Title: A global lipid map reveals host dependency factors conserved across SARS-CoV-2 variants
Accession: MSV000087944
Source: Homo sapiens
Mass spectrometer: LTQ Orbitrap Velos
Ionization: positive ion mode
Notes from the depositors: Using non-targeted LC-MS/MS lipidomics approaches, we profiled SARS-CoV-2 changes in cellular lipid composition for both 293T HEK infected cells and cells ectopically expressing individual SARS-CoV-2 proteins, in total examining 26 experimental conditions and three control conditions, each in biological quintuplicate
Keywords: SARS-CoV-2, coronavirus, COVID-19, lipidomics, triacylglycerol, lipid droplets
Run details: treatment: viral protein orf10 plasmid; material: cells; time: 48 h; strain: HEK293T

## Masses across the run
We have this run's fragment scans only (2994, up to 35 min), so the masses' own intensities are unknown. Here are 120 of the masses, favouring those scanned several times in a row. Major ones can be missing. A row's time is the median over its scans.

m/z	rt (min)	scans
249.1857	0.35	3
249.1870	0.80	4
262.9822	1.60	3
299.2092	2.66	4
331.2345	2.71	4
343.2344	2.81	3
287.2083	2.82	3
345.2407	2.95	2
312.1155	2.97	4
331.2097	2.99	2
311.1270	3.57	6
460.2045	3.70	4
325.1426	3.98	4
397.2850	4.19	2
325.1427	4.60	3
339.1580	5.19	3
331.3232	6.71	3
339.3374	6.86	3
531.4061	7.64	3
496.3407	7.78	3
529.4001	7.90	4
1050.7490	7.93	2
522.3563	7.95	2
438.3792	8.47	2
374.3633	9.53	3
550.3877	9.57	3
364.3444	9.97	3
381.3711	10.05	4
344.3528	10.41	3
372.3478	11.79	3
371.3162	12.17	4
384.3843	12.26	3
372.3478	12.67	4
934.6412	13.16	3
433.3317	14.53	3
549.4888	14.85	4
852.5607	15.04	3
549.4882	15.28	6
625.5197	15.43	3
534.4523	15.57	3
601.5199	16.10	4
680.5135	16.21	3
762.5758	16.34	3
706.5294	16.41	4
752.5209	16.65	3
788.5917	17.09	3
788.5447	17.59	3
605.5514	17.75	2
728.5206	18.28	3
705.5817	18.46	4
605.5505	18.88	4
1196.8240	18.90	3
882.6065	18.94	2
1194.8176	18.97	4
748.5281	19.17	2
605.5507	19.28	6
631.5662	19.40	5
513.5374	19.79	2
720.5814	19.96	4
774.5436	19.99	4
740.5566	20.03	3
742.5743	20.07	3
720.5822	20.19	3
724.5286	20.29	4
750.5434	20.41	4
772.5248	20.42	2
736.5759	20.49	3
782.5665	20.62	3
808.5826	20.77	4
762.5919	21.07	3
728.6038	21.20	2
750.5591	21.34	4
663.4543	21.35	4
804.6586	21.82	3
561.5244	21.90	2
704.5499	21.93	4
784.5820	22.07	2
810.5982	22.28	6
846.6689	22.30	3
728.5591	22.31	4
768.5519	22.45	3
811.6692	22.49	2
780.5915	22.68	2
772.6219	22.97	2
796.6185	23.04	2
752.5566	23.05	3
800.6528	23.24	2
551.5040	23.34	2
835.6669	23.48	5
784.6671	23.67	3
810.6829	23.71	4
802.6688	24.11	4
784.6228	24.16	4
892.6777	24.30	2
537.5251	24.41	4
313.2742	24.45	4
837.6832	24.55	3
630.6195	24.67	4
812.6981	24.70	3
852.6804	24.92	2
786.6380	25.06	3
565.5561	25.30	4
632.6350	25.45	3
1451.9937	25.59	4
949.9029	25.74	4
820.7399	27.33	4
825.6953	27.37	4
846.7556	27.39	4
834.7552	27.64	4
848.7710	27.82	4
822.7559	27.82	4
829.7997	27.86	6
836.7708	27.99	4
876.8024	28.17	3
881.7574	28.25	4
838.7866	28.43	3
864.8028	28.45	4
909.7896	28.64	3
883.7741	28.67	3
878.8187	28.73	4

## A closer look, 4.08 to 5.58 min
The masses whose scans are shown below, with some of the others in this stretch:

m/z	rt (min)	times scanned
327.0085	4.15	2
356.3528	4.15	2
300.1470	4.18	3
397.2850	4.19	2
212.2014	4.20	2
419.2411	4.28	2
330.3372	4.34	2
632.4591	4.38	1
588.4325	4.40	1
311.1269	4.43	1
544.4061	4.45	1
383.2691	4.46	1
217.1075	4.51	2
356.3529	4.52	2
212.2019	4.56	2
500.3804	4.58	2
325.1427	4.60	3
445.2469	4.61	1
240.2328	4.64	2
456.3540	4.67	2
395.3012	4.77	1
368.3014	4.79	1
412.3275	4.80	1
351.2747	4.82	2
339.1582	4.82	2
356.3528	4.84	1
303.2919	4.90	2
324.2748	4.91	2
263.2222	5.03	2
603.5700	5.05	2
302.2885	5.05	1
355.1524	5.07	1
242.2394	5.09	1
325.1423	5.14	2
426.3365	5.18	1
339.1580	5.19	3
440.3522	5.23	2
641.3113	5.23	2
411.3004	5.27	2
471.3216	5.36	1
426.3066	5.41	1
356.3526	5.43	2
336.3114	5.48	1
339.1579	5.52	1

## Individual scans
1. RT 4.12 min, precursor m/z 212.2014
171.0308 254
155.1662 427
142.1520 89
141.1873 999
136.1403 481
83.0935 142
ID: Tentative composition C13H26NO+. A better scan would help confirm this. Some main peaks are unassigned, so the spectrum may be mixed.

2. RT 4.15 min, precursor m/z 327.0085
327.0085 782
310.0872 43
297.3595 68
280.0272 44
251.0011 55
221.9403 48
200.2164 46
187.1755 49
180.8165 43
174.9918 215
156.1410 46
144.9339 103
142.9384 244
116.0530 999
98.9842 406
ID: Tentative composition C9H19Cl3O4P+. This spectrum alone may not be enough to confirm it.

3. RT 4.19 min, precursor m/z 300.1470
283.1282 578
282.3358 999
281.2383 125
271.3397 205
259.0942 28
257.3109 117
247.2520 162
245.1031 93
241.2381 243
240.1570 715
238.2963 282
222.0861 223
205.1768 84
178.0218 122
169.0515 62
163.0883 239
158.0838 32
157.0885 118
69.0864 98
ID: Tentative composition C14H23ClN3O2+. A better scan would help confirm this. Some main peaks are unassigned, so the spectrum may be mixed.

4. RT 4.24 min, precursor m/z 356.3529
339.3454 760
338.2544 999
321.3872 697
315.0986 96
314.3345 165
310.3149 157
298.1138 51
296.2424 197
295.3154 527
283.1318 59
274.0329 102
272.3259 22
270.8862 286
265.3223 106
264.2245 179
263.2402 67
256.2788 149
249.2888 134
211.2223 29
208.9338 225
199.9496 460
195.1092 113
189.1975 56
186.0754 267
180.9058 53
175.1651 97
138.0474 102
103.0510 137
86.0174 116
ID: Tentative composition C22H46NO2+. Some main peaks are unassigned, so the spectrum may be mixed.

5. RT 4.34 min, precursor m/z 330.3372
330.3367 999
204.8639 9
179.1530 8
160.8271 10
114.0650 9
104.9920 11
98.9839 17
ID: Tentative composition C20H44NO2+.

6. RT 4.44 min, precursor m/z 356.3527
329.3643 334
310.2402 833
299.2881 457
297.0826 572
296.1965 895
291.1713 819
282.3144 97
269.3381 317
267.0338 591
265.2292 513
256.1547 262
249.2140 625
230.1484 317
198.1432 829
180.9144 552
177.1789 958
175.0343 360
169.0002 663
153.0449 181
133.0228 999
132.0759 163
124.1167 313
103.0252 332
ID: Tentative composition C22H46NO2+. Some main peaks are unassigned, so the spectrum may be mixed.

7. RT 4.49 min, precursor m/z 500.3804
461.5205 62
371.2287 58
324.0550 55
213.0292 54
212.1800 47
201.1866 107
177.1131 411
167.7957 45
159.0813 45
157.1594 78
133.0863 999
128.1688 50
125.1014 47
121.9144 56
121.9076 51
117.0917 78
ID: Tentatively CCCCCCCCOCCOCCOCCOCCOCCOCCOCCOCCO (C24H50O9, [M+NH4]+). (p = 0.64). Likely class: Organooxygen compounds.
Assigned peaks: m/z 117.0917 C6H13O2+; m/z 133.0863 C6H13O3+; m/z 157.1594 C10H21O+; m/z 159.0813 C11H11O+; m/z 177.1131 C8H17O4+; m/z 371.2287 C16H35O9+
Ranked candidates for C24H50O9 [M+NH4]+: CCCCCCCCOCCOCCOCCOCCOCCOCCOCCOCCO (64%); CCCCCCCCC(O)COCCOCCOCCOCCOCCOCCOCCO (3%); other (33%)

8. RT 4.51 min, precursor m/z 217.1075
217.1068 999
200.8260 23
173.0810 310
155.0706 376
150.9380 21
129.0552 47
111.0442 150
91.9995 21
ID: Candidate ion formulas, none certain: C10H17O5+ 0.65. If right, neutral C10H16O5, [M+H]+. Assuming C10H17O5+: fragments: 173.0810 C8H13O4+, 155.0706 C8H11O3+, 129.0552 C6H9O3+, 111.0442 C6H7O2+.

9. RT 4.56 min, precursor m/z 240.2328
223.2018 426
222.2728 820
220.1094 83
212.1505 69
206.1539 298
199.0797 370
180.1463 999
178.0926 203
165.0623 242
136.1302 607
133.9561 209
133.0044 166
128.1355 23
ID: Tentative composition C15H30NO+. A better scan would help confirm this. Some main peaks are unassigned, so the spectrum may be mixed.

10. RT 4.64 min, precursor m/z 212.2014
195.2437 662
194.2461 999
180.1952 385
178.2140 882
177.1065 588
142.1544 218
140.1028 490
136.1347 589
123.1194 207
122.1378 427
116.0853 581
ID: Tentative composition C13H26NO+. A better scan would help confirm this. Some main peaks are unassigned, so the spectrum may be mixed.

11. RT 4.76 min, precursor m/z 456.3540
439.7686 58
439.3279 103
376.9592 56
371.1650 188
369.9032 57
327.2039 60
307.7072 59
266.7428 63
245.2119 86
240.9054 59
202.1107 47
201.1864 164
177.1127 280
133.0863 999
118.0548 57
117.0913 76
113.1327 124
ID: Precursor loses NH3 to 439.3279. Fragments with one fitting formula: 133.0863 C6H13O3+, 117.0913 C6H13O2+, 113.1327 C8H17+.

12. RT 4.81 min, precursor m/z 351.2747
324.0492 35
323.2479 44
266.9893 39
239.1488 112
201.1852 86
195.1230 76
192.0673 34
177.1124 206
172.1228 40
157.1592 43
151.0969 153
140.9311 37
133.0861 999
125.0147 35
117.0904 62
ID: Tentatively 3,6,9,12,15-Pentaoxatricosan-1-ol, CCCCCCCCOCCOCCOCCOCCOCCO (C18H38O6, [M+H]+). (p = 0.70). Likely class: Organooxygen compounds.
Assigned peaks: m/z 117.0904 C6H13O2+; m/z 133.0861 C6H13O3+; m/z 151.0969 C6H15O4+; m/z 157.1592 C10H21O+; m/z 177.1124 C8H17O4+; m/z 195.1230 C8H19O5+; m/z 201.1852 C12H25O2+; m/z 239.1488 C10H23O6+
Ranked candidates for C18H38O6 [M+H]+: 3,6,9,12,15-Pentaoxatricosan-1-ol, CCCCCCCCOCCOCCOCCOCCOCCO (70%); other (30%)

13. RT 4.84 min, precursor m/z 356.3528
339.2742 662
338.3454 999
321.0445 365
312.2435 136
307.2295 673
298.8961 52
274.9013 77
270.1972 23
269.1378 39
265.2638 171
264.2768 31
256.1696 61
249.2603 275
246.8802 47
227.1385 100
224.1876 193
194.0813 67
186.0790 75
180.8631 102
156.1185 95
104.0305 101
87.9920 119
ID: Tentative composition C22H46NO2+. Some main peaks are unassigned, so the spectrum may be mixed.

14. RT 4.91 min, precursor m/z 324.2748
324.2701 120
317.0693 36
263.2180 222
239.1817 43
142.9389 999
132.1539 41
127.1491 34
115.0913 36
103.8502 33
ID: Tentative composition C16H38NO5+. Another ion of the same compound would help confirm this. Some main peaks are unassigned, so the spectrum may be mixed.

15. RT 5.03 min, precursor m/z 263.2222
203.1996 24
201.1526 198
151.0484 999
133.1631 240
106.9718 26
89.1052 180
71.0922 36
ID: Ion formula C14H31O4+; adduct and structure open. A better scan would help confirm this. Some main peaks are unassigned, so the spectrum may be mixed.

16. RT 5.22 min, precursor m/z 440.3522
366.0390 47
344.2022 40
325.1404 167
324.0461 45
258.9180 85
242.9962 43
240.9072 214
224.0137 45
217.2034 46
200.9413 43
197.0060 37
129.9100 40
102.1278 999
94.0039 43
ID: Fragments with one fitting formula: 102.1278 C6H16N+. Candidate ion formulas, none certain: C29H46NO2+ 0.19.

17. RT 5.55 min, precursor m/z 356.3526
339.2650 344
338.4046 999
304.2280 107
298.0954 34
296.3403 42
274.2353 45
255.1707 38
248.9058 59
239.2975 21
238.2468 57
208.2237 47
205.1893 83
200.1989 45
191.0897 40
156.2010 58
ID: Ion formula C22H46NO2+; adduct and structure open. Some main peaks are unassigned, so the spectrum may be mixed.

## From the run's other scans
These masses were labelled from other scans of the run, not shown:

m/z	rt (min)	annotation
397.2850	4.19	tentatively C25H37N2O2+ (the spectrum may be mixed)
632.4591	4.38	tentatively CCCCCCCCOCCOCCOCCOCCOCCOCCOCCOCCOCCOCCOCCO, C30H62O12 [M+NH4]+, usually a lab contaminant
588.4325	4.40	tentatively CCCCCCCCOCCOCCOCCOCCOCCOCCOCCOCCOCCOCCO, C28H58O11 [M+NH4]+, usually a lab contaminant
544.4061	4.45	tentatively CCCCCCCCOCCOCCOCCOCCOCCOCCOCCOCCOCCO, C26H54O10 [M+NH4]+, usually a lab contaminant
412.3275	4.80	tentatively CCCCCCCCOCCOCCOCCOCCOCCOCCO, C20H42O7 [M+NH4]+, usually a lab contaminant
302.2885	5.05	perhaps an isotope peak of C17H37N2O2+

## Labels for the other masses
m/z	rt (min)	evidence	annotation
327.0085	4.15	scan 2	tentatively C9H19Cl3O4P+
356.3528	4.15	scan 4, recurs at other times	tentatively C22H46NO2+ (the spectrum may be mixed) (perhaps background, or a peak's tail)
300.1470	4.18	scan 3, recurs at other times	tentatively C14H23ClN3O2+ (the spectrum may be mixed) (perhaps background, or a peak's tail)
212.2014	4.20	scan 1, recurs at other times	tentatively C13H26NO+ (the spectrum may be mixed) (perhaps background, or a peak's tail)
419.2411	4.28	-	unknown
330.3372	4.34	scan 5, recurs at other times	tentatively C20H44NO2+ (perhaps background, or a peak's tail)
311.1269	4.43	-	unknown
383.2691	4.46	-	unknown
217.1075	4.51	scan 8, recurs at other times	unknown (perhaps background, or a peak's tail)
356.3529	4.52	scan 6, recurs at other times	tentatively C22H46NO2+ (the spectrum may be mixed) (perhaps background, or a peak's tail)
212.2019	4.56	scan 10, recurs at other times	tentatively C13H26NO+ (the spectrum may be mixed) (perhaps background, or a peak's tail)
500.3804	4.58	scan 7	tentatively CCCCCCCCOCCOCCOCCOCCOCCOCCOCCOCCO, C24H50O9 [M+NH4]+, usually a lab contaminant
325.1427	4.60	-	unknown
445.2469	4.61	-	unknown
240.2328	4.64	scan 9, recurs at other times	tentatively C15H30NO+ (the spectrum may be mixed) (perhaps background, or a peak's tail)
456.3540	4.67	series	probably an ethoxylated polymer, in a series with steps of C2H4O
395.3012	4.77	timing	probably [M+H]+ of the molecule that gives 412.3275 (tentatively CCCCCCCCOCCOCCOCCOCCOCCOCCO), usually a lab contaminant
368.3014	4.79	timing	probably [M+NH4]+ of the molecule that gives 351.2747 (tentatively 3,6,9,12,15-Pentaoxatricosan-1-ol), usually a lab contaminant
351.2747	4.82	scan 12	tentatively 3,6,9,12,15-Pentaoxatricosan-1-ol, C18H38O6 [M+H]+, usually a lab contaminant
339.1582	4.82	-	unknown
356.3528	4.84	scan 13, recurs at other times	tentatively C22H46NO2+ (the spectrum may be mixed) (perhaps background, or a peak's tail)
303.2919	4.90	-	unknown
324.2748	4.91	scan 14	tentatively C16H38NO5+ (the spectrum may be mixed), in a PEG-type series, so probably a contaminant
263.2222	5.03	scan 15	probably C14H31O4+ (the spectrum may be mixed)
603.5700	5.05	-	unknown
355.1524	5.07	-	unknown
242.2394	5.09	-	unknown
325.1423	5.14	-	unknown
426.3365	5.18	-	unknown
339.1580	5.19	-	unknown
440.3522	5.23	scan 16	unknown
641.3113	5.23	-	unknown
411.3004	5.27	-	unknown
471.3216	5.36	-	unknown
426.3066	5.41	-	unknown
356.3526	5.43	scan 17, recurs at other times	probably C22H46NO2+ (the spectrum may be mixed) (perhaps background, or a peak's tail)
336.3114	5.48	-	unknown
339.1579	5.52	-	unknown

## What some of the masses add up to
- At 4.80 min, 2 masses probably come from one molecule, tentatively CCCCCCCCOCCOCCOCCOCCOCCOCCO (C20H42O7), usually a lab contaminant: 412.3275 [M+NH4]+ and 395.3012 [M+H]+.
- At 4.82 min, 2 masses probably come from one molecule, tentatively 3,6,9,12,15-Pentaoxatricosan-1-ol (C18H38O6), usually a lab contaminant: 351.2747 [M+H]+ and 368.3014 [M+NH4]+.